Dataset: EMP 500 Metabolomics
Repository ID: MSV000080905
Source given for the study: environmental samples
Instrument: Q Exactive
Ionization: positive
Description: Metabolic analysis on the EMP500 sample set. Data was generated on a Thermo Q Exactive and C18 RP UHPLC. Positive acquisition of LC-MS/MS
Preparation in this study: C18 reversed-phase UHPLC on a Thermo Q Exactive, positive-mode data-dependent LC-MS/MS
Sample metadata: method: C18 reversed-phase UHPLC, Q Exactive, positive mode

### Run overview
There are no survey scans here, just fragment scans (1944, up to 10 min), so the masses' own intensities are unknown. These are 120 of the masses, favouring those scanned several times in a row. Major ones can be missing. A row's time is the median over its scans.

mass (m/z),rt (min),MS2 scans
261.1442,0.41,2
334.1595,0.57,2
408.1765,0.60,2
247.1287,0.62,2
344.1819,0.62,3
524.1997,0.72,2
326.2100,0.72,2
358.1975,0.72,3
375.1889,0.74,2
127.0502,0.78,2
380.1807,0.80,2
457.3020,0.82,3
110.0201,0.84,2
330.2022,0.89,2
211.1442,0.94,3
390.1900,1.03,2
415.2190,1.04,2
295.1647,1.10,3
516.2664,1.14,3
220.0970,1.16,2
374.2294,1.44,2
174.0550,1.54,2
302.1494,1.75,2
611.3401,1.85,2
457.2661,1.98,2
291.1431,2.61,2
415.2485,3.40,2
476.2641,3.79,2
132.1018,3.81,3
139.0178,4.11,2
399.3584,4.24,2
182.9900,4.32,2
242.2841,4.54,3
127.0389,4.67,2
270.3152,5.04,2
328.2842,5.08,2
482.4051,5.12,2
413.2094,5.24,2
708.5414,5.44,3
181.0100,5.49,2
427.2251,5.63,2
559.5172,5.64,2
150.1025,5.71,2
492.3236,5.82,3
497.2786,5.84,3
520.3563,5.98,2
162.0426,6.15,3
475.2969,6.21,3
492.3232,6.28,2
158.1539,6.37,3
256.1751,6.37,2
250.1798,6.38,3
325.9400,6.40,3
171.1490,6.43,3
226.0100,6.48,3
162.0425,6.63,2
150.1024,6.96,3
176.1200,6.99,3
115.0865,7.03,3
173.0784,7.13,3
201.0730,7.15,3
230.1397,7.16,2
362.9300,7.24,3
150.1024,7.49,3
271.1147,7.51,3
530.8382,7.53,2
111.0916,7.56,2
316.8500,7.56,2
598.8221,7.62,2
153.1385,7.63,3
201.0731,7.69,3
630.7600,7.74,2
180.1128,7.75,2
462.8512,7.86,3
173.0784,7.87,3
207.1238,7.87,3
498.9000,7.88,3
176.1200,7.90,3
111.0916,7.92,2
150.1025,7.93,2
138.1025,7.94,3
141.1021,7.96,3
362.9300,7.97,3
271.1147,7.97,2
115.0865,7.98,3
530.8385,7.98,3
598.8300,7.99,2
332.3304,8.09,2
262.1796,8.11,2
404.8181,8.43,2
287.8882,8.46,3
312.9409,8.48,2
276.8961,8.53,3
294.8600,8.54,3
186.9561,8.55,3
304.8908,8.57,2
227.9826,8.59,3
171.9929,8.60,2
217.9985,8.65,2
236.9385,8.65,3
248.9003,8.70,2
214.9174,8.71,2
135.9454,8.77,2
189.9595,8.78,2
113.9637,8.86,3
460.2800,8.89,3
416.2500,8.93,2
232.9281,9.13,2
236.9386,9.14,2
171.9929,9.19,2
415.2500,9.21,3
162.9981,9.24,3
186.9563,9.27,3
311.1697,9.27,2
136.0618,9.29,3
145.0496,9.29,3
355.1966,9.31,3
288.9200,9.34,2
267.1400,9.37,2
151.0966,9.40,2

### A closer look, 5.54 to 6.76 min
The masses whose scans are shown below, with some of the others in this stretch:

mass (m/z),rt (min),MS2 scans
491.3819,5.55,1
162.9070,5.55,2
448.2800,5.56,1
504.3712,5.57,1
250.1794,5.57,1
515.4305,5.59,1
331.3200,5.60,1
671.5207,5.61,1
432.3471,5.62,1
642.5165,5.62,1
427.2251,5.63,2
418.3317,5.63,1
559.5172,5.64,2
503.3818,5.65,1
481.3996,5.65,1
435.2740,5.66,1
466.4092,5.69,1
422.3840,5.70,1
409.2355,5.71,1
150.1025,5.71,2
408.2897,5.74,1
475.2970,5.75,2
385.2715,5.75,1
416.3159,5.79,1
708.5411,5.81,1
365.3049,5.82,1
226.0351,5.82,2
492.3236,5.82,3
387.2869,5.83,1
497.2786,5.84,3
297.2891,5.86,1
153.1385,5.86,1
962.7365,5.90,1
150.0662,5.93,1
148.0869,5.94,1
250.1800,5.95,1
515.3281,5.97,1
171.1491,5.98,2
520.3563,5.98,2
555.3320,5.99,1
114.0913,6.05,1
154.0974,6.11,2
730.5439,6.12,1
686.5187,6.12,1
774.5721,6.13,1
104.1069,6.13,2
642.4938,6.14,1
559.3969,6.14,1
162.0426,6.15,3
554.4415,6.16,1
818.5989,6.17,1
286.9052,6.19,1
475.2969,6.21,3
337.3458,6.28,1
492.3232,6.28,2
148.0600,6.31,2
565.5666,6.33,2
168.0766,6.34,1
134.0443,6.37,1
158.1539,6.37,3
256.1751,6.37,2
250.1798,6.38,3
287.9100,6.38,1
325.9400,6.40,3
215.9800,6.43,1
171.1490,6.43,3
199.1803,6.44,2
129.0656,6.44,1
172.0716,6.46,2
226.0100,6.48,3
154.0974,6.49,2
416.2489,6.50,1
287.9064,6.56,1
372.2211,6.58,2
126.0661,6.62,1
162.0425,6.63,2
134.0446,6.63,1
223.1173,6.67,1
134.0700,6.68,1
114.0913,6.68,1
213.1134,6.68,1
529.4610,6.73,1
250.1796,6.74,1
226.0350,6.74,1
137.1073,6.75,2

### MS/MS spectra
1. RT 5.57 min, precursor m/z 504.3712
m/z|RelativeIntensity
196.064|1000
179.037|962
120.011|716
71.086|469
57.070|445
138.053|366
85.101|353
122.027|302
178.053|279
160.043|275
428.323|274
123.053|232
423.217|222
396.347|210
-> By mass alone: 85.101 C6H13+, 71.086 C5H11+, 57.070 C4H9+. No formula scored well. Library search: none.

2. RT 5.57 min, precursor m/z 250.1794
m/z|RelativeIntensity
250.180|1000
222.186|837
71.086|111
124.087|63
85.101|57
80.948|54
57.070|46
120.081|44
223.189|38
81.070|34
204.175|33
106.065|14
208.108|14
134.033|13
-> Likely formula C15H23NO2 ([M+H]+, ion C15H24NO2+). Class: Pyridines and derivatives.
Candidates for C15H23NO2 [M+H]+, with the chance of each: 5-nonylpyridine-2-carboxylic acid, CCCCCCCCCc1ccc(C(=O)O)nc1: 0.18; not listed: 0.82
Peaks: 57.070 C4H9+; 71.086 C5H11+; 81.070 C6H9+; 85.101 C6H13+; 120.081 C8H10N+; 222.186 C14H24NO+; 250.180 precursor

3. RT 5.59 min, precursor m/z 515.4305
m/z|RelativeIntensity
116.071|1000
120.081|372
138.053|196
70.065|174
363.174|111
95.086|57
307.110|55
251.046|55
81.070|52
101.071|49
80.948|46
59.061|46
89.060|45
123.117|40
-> By mass alone: 120.081 C8H10N+, 116.071 C5H10NO2+, 95.086 C7H11+, 81.070 C6H9+, 70.065 C4H8N+. Commonly read as 120.081 (phenylalanine immonium), 70.065 (proline immonium), though other structures fit. No formula scored well. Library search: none.

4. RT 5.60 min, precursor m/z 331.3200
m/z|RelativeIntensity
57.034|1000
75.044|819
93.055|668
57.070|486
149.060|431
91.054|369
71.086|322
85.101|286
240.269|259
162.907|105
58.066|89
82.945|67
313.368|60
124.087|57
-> Probably MG O-17:0, C20H42O3, as [M+H]+.
Peaks: 57.034 C3H5O+; 57.070 C4H9+; 71.086 C5H11+; 75.044 C3H7O2+; 85.101 C6H13+; 93.055 C3H9O3+

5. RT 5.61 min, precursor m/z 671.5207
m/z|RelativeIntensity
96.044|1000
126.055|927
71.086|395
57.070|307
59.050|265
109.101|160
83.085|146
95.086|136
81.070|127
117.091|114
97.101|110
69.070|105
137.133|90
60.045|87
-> By mass alone: 137.133 C10H17+, 126.055 C6H8NO2+, 117.091 C6H13O2+, 109.101 C8H13+, 97.101 C7H13+, 96.044 C5H6NO+, 95.086 C7H11+, 83.085 C6H11+, 81.070 C6H9+, 71.086 C5H11+, 69.070 C5H9+, 60.045 C2H6NO+, 59.050 C3H7O+, 57.070 C4H9+. Ranked ion formulas (unconfirmed): C37H71N2O8+ 0.21. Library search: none.

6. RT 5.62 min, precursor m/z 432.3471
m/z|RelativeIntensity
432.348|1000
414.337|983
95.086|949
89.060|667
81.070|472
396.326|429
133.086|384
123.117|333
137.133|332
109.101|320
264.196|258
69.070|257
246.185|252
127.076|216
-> Likely formula C27H45NO3 ([M+H]+, ion C27H46NO3+).
Peaks: 69.070 C5H9+; 81.070 C6H9+; 95.086 C7H11+; 109.101 C8H13+; 123.117 C9H15+; 127.076 C7H11O2+; 137.133 C10H17+; 246.185 C16H24NO+; 264.196 C16H26NO2+; 396.326 C27H42NO+; 414.337 C27H44NO2+; 432.348 precursor

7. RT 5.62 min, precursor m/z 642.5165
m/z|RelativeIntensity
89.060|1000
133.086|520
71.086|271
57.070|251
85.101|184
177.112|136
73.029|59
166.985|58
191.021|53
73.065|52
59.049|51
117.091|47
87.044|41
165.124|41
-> Likely formula C33H68O10 ([M+NH4]+, ion C33H72NO10+). Class: Organooxygen compounds.
Peaks: 57.070 C4H9+; 59.049 C3H7O+; 71.086 C5H11+; 73.029 C3H5O2+; 73.065 C4H9O+; 85.101 C6H13+; 87.044 C4H7O2+; 89.060 C4H9O2+; 117.091 C6H13O2+; 133.086 C6H13O3+; 177.112 C8H17O4+

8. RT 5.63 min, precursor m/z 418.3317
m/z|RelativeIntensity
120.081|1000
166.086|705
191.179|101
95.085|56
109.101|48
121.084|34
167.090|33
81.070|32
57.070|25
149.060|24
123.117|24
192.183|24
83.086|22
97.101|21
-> Putatively Phe-C17:0 (C26H43NO3, [M+H]+): CCCCCCCCCCCCCCCCC(=O)NC(Cc1ccccc1)C(=O)O Chain isomers are possible.
Peaks: 95.085 C7H11+; 109.101 C8H13+; 120.081 C8H10N+; 149.060 C9H9O2+; 166.086 C9H12NO2+

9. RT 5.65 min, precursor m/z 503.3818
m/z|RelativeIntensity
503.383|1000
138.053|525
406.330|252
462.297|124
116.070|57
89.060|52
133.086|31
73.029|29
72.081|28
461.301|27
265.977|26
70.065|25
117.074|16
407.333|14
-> Likely formula C28H52N2O4 ([M+Na]+, ion C28H52N2NaO4+). Class: Carboxylic acids and derivatives.
Peaks: 70.065 C4H8N+; 72.081 C4H10N+; 73.029 C3H5O2+; 116.070 C5H10NO2+; 138.053 C5H9NNaO2+; 406.330 C23H45NNaO3+; 503.383 precursor

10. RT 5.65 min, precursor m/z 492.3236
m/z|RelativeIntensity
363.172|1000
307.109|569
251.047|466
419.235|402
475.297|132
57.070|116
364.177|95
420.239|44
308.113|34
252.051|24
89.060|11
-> [M+NH4]+ of C28H43O4P; best candidate, uncertain: bis(2,4-ditert-butylphenyl) hydrogen phosphate, CC(C)(C)c1ccc(OP(=O)(O)Oc2ccc(C(C)(C)C)cc2C(C)(C)C)c(C(C)(C)C)c1. Class: Organic phosphoric acids and derivatives.
Candidates for C28H43O4P [M+NH4]+, with the chance of each: bis(2,4-ditert-butylphenyl) hydrogen phosphate, CC(C)(C)c1ccc(OP(=O)(O)Oc2ccc(C(C)(C)C)cc2C(C)(C)C)c(C(C)(C)C)c1: 0.64; bis(2,6-ditert-butylphenyl) hydrogen phosphate, CC(C)(C)c1cccc(C(C)(C)C)c1OP(=O)(O)Oc1c(C(C)(C)C)cccc1C(C)(C)C: 0.04; bis(3,5-ditert-butylphenyl) hydrogen phosphate, CC(C)(C)c1cc(OP(=O)(O)Oc2cc(C(C)(C)C)cc(C(C)(C)C)c2)cc(C(C)(C)C)c1: 0.03; not listed: 0.29
Peaks: 57.070 C4H9+; 251.047 C12H12O4P+; 307.109 C16H20O4P+; 363.172 C20H28O4P+; 419.235 C24H36O4P+; 475.297 C28H44O4P+

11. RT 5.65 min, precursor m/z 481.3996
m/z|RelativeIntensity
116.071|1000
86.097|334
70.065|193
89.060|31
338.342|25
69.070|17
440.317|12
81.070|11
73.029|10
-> Appears at about the same time as scan 9, and the two masses fit one molecule, C28H52N2O4, as [M+Na]+ there and [M+H]+ here. The ion is then C28H53N2O4+.
Peaks: 70.065 C4H8N+; 86.097 C5H12N+; 116.071 C5H10NO2+

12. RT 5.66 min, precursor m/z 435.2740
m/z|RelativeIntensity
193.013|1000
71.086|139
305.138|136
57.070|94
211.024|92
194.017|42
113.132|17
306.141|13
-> Best formula C25H38O6 as [M+H]+; not identified further.
Peaks: 57.070 C4H9+; 71.086 C5H11+; 193.013 C9H5O5+; 211.024 C9H7O6+; 305.138 C17H21O5+

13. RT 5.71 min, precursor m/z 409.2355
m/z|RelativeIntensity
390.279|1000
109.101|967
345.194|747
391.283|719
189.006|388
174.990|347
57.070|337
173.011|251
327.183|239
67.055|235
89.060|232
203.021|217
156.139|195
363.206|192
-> By mass alone: 156.139 C9H18NO+, 109.101 C8H13+, 89.060 C4H9O2+, 67.055 C5H7+, 57.070 C4H9+. Commonly read as 89.060 (polyethylene glycol unit), though other structures fit. No formula scored well. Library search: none.

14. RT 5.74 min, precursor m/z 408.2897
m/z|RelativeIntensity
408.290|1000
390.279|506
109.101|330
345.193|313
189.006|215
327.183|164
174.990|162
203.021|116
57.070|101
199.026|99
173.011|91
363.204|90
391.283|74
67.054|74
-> Tentative composition C27H38NO2+.

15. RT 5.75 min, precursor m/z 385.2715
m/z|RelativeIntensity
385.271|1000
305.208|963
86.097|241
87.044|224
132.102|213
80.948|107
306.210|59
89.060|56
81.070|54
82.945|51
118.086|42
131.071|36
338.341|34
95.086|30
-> By mass alone: 132.102 C6H14NO2+, 89.060 C4H9O2+, 87.044 C4H7O2+, 86.097 C5H12N+, 81.070 C6H9+. Commonly read as 86.097 (leucine or isoleucine immonium), though other structures fit. No formula scored well. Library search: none.

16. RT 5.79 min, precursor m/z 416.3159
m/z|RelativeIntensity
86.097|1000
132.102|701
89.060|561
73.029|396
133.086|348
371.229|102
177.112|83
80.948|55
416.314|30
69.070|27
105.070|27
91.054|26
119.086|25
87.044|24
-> Tentative composition C26H42NO3+.
Peaks: 73.029 C3H5O2+; 86.097 C5H12N+; 132.102 C6H14NO2+; 416.314 precursor

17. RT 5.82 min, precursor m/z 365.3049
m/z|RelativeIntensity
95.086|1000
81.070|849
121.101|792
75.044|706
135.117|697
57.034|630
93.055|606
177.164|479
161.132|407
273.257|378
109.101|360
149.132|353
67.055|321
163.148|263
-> Ion formula C23H41O3+; adduct and structure open.
Peaks: 57.034 C3H5O+; 67.055 C5H7+; 75.044 C3H7O2+; 81.070 C6H9+; 93.055 C3H9O3+; 95.086 C7H11+; 109.101 C8H13+; 121.101 C9H13+; 135.117 C10H15+; 149.132 C11H17+; 161.132 C12H17+; 163.148 C12H19+; 177.164 C13H21+; 273.257 C20H33+

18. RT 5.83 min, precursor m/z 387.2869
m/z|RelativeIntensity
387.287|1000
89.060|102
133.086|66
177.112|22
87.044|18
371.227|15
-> By mass alone: 133.086 C6H13O3+, 89.060 C4H9O2+, 87.044 C4H7O2+. Commonly read as 133.086 (polyethylene glycol unit), 89.060 (polyethylene glycol unit), though other structures fit. Ranked ion formulas (unconfirmed): C20H39N2O5+ 0.16. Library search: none.

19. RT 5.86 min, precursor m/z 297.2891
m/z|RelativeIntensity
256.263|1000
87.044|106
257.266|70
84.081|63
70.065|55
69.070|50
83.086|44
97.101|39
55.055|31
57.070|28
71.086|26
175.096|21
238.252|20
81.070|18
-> Tentative composition C18H37N2O+.
Peaks: 69.070 C5H9+; 70.065 C4H8N+; 83.086 C6H11+; 84.081 C5H10N+; 256.263 C16H34NO+

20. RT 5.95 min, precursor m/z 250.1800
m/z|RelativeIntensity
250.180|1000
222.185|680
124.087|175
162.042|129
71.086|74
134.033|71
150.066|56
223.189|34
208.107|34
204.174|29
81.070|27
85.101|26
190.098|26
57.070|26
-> Likely formula C15H23NO2 ([M+H]+, ion C15H24NO2+). Class: Pyridines and derivatives.
Candidates for C15H23NO2 [M+H]+, with the chance of each: 5-nonylpyridine-2-carboxylic acid, CCCCCCCCCc1ccc(C(=O)O)nc1: 0.18; not listed: 0.82
Peaks: 71.086 C5H11+; 204.174 C14H22N+; 222.185 C14H24NO+; 250.180 precursor

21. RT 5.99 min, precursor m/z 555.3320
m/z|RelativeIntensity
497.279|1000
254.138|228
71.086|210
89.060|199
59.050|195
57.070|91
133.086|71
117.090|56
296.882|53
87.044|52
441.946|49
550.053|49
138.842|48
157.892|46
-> By mass alone: 133.086 C6H13O3+, 89.060 C4H9O2+, 87.044 C4H7O2+, 71.086 C5H11+, 59.050 C3H7O+, 57.070 C4H9+. Commonly read as 89.060 (polyethylene glycol unit), though other structures fit. No formula scored well. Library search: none.

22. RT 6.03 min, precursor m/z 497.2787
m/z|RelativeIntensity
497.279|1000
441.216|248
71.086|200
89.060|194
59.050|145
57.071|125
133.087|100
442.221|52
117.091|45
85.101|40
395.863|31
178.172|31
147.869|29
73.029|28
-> This mass peaks at the same time as that of scan 10, and the two masses fit one molecule, C28H43O4P, as [M+NH4]+ there and [M+Na]+ here. That would make the ion C28H43NaO4P+.
Peaks: 57.071 C4H9+; 59.050 C3H7O+; 71.086 C5H11+; 85.101 C6H13+; 441.216 C24H35NaO4P+; 497.279 precursor

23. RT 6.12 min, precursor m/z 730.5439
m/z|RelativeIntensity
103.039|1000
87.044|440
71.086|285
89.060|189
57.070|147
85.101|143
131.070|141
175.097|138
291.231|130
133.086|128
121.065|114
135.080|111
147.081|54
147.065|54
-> By mass alone: 135.080 C9H11O+, 103.039 C4H7O3+, 89.060 C4H9O2+, 87.044 C4H7O2+, 85.101 C6H13+, 71.086 C5H11+, 57.070 C4H9+. Commonly read as 89.060 (polyethylene glycol unit), though other structures fit. Ranked ion formulas (unconfirmed): C40H76NO10+ 0.25. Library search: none.

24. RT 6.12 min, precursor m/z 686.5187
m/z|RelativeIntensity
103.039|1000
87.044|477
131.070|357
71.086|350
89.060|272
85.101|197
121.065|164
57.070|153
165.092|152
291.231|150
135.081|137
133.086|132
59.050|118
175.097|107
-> Tentative composition C38H72NO9+.
Peaks: 57.070 C4H9+; 59.050 C3H7O+; 71.086 C5H11+; 85.101 C6H13+; 87.044 C4H7O2+; 103.039 C4H7O3+; 121.065 C8H9O+; 131.070 C6H11O3+; 135.081 C9H11O+; 165.092 C10H13O2+; 175.097 C8H15O4+; 291.231 C19H31O2+

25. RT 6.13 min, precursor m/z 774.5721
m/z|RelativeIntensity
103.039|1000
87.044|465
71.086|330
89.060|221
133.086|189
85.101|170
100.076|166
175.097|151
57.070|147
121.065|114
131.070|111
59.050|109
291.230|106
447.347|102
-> By mass alone: 131.070 C6H11O3+, 121.065 C8H9O+, 103.039 C4H7O3+, 100.076 C5H10NO+, 89.060 C4H9O2+, 87.044 C4H7O2+, 85.101 C6H13+, 71.086 C5H11+, 59.050 C3H7O+, 57.070 C4H9+. Commonly read as 89.060 (polyethylene glycol unit), though other structures fit. No formula scored well. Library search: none.

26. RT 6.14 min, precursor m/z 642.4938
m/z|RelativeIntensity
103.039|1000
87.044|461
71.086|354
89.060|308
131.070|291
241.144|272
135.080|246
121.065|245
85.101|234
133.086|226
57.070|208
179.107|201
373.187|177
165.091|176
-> Ranked ion formulas (unconfirmed): C36H68NO8+ 0.81. Assuming C36H68NO8+: assigned product ions: 373.187 C18H29O8+, 241.144 C13H21O4+, 179.107 C11H15O2+, 165.091 C10H13O2+, 135.080 C9H11O+, 131.070 C6H11O3+, 121.065 C8H9O+, 103.039 C4H7O3+, 87.044 C4H7O2+, 85.101 C6H13+, 71.086 C5H11+, 57.070 C4H9+. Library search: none.

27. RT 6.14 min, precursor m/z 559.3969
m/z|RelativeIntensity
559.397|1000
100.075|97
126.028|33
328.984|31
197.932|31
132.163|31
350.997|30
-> Ion formula C32H56NaO6+; adduct and structure open. Another ion of the same compound would help confirm this.

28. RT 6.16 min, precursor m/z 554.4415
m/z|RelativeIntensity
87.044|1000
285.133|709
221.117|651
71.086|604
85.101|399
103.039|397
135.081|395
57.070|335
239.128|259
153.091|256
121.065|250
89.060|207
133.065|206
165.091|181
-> Likely formula C32H56O6 ([M+NH4]+, ion C32H60NO6+). Class: Benzene and substituted derivatives.
Peaks: 57.070 C4H9+; 71.086 C5H11+; 85.101 C6H13+; 87.044 C4H7O2+; 103.039 C4H7O3+; 121.065 C8H9O+; 133.065 C9H9O+; 135.081 C9H11O+; 153.091 C9H13O2+; 165.091 C10H13O2+; 221.117 C13H17O3+; 239.128 C13H19O4+; 285.133 C14H21O6+

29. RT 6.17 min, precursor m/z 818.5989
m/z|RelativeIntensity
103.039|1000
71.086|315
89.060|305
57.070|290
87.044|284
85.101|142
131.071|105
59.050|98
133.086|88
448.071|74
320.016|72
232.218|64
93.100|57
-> By mass alone: 133.086 C6H13O3+, 131.071 C6H11O3+, 103.039 C4H7O3+, 89.060 C4H9O2+, 87.044 C4H7O2+, 85.101 C6H13+, 71.086 C5H11+, 59.050 C3H7O+, 57.070 C4H9+. Commonly read as 89.060 (polyethylene glycol unit), though other structures fit. No formula scored well. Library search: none.

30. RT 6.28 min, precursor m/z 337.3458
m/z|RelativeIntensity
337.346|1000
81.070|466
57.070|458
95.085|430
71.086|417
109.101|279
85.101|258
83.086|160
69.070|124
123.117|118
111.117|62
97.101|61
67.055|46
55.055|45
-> Ion formula C23H45O+; adduct and structure open.
Peaks: 55.055 C4H7+; 57.070 C4H9+; 67.055 C5H7+; 69.070 C5H9+; 71.086 C5H11+; 81.070 C6H9+; 83.086 C6H11+; 85.101 C6H13+; 95.085 C7H11+; 97.101 C7H13+; 109.101 C8H13+; 111.117 C8H15+; 123.117 C9H15+; 337.346 precursor

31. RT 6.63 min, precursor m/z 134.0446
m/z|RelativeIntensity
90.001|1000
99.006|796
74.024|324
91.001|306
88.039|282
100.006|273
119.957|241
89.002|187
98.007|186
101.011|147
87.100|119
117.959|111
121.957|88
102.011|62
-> Ion formula C4H8NO4+; adduct and structure open. Much of the strong signal is not assigned to this ion.

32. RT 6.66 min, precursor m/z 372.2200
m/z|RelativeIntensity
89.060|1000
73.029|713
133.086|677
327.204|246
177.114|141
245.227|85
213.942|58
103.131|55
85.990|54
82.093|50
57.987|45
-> Ranked ion formulas (unconfirmed): C19H34NO4S+ 0.50. If right, neutral C19H33NO4S, [M+H]+. Assuming C19H34NO4S+: fragment formulas: 245.227 C18H29+, 73.029 C3H5O2+. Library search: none.

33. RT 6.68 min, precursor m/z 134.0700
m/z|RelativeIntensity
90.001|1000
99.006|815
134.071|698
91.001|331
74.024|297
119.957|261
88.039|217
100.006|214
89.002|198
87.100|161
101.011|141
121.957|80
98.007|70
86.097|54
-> By mass alone: 88.039 C3H6NO2+, 74.024 C2H4NO2+. No formula scored well. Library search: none.

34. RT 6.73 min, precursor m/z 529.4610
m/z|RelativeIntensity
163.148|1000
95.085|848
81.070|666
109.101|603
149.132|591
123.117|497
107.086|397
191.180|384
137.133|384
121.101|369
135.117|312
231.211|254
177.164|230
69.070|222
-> Ion formula C35H61O3+; adduct and structure open. Class: Prenol lipids.
Peaks: 69.070 C5H9+; 81.070 C6H9+; 95.085 C7H11+; 107.086 C8H11+; 109.101 C8H13+; 121.101 C9H13+; 123.117 C9H15+; 135.117 C10H15+; 137.133 C10H17+; 149.132 C11H17+; 163.148 C12H19+; 177.164 C13H21+; 191.180 C14H23+; 231.211 C17H27+

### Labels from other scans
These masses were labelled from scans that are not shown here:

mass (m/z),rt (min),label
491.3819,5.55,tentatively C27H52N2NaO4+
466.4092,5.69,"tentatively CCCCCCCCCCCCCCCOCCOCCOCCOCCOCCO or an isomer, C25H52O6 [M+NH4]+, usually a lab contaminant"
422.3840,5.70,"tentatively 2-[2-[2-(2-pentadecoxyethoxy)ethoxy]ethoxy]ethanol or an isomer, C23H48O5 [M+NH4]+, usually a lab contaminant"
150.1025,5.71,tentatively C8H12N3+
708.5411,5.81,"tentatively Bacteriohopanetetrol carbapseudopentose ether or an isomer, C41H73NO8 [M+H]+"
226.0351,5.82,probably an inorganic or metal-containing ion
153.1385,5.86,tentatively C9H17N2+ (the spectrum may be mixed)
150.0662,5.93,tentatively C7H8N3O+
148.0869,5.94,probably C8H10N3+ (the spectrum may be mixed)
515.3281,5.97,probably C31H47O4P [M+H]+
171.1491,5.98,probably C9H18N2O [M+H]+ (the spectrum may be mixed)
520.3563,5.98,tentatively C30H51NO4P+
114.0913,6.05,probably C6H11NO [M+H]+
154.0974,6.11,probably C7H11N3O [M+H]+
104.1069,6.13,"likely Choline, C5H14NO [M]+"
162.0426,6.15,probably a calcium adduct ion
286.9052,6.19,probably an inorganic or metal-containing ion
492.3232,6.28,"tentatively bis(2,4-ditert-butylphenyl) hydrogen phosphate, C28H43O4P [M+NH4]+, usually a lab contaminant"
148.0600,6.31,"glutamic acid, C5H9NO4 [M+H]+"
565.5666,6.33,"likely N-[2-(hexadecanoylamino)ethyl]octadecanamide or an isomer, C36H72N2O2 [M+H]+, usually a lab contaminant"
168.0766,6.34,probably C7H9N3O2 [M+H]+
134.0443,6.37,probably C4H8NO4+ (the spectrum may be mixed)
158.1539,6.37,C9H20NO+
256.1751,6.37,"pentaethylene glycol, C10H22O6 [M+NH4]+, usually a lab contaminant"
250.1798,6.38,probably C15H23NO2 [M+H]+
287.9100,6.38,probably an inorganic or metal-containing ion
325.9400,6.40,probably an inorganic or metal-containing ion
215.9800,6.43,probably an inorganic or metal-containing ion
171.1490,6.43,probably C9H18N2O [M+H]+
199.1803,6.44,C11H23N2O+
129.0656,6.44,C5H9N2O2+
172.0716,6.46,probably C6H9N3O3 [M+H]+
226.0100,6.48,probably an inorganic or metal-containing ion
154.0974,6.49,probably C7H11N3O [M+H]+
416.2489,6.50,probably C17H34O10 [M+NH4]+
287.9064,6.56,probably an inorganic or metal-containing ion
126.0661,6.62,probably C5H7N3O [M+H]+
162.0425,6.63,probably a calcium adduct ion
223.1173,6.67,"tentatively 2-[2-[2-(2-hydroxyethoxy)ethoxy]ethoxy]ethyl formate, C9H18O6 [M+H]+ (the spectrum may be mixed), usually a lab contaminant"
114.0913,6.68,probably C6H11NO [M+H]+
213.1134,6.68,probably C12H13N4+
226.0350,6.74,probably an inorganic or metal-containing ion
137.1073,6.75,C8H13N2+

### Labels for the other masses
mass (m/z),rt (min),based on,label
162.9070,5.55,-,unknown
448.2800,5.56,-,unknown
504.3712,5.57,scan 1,unknown
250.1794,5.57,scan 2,probably C15H23NO2 [M+H]+
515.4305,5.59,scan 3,unknown
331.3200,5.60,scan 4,"likely MG O-17:0, C20H42O3 [M+H]+"
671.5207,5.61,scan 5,unknown
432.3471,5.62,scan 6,probably C27H45NO3 [M+H]+
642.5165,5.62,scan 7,probably C33H68O10 [M+NH4]+
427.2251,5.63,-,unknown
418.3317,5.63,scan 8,"putatively Phe-C17:0 or an isomer, C26H43NO3 [M+H]+"
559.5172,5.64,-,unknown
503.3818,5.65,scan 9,probably C28H52N2O4 [M+Na]+
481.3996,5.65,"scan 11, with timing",probably [M+H]+ of the molecule that gives 503.3818 (C28H52N2O4)
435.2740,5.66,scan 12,probably C25H38O6 [M+H]+
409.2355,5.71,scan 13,unknown
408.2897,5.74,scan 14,tentatively C27H38NO2+
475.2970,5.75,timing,"probably [M+H]+ of the molecule that gives 492.3236 (C28H43O4P), usually a lab contaminant"
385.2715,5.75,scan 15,unknown
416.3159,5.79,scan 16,tentatively C26H42NO3+
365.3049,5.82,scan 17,C23H41O3+
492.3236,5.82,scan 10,"tentatively bis(2,4-ditert-butylphenyl) hydrogen phosphate, C28H43O4P [M+NH4]+, usually a lab contaminant"
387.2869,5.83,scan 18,unknown
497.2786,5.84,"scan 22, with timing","probably [M+Na]+ of the molecule that gives 492.3236 (C28H43O4P), usually a lab contaminant"
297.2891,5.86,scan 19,tentatively C18H37N2O+
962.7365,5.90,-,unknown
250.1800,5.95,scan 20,probably C15H23NO2 [M+H]+
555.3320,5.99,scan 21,unknown
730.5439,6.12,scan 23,unknown
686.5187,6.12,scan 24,tentatively C38H72NO9+
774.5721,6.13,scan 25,unknown
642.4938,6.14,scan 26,unknown
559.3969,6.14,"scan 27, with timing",probably [M+Na]+ of the molecule that gives 554.4415 (C32H56O6)
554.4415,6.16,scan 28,probably C32H56O6 [M+NH4]+
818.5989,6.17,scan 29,unknown
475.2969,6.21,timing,"probably [M+H]+ of the molecule that gives 492.3232 (C28H43O4P), usually a lab contaminant"
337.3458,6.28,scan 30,C23H45O+
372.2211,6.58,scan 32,unknown
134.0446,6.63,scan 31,probably C4H8NO4+ (the spectrum may be mixed)
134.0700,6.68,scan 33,unknown
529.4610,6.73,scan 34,C35H61O3+
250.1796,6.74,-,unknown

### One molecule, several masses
- At 5.65 min, 2 masses probably come from one molecule, C28H52N2O4: 503.3818 [M+Na]+ and 481.3996 [M+H]+.
- At 5.82 min, 3 masses probably come from one molecule, tentatively bis(2,4-ditert-butylphenyl) hydrogen phosphate (C28H43O4P), usually a lab contaminant: 492.3236 [M+NH4]+, 475.2970 [M+H]+ and 497.2786 [M+Na]+.
- At 6.16 min, 2 masses probably come from one molecule, C32H56O6: 554.4415 [M+NH4]+ and 559.3969 [M+Na]+.
- At 6.28 min, 2 masses probably come from one molecule, tentatively bis(2,4-ditert-butylphenyl) hydrogen phosphate (C28H43O4P), usually a lab contaminant: 492.3232 [M+NH4]+ and 475.2969 [M+H]+.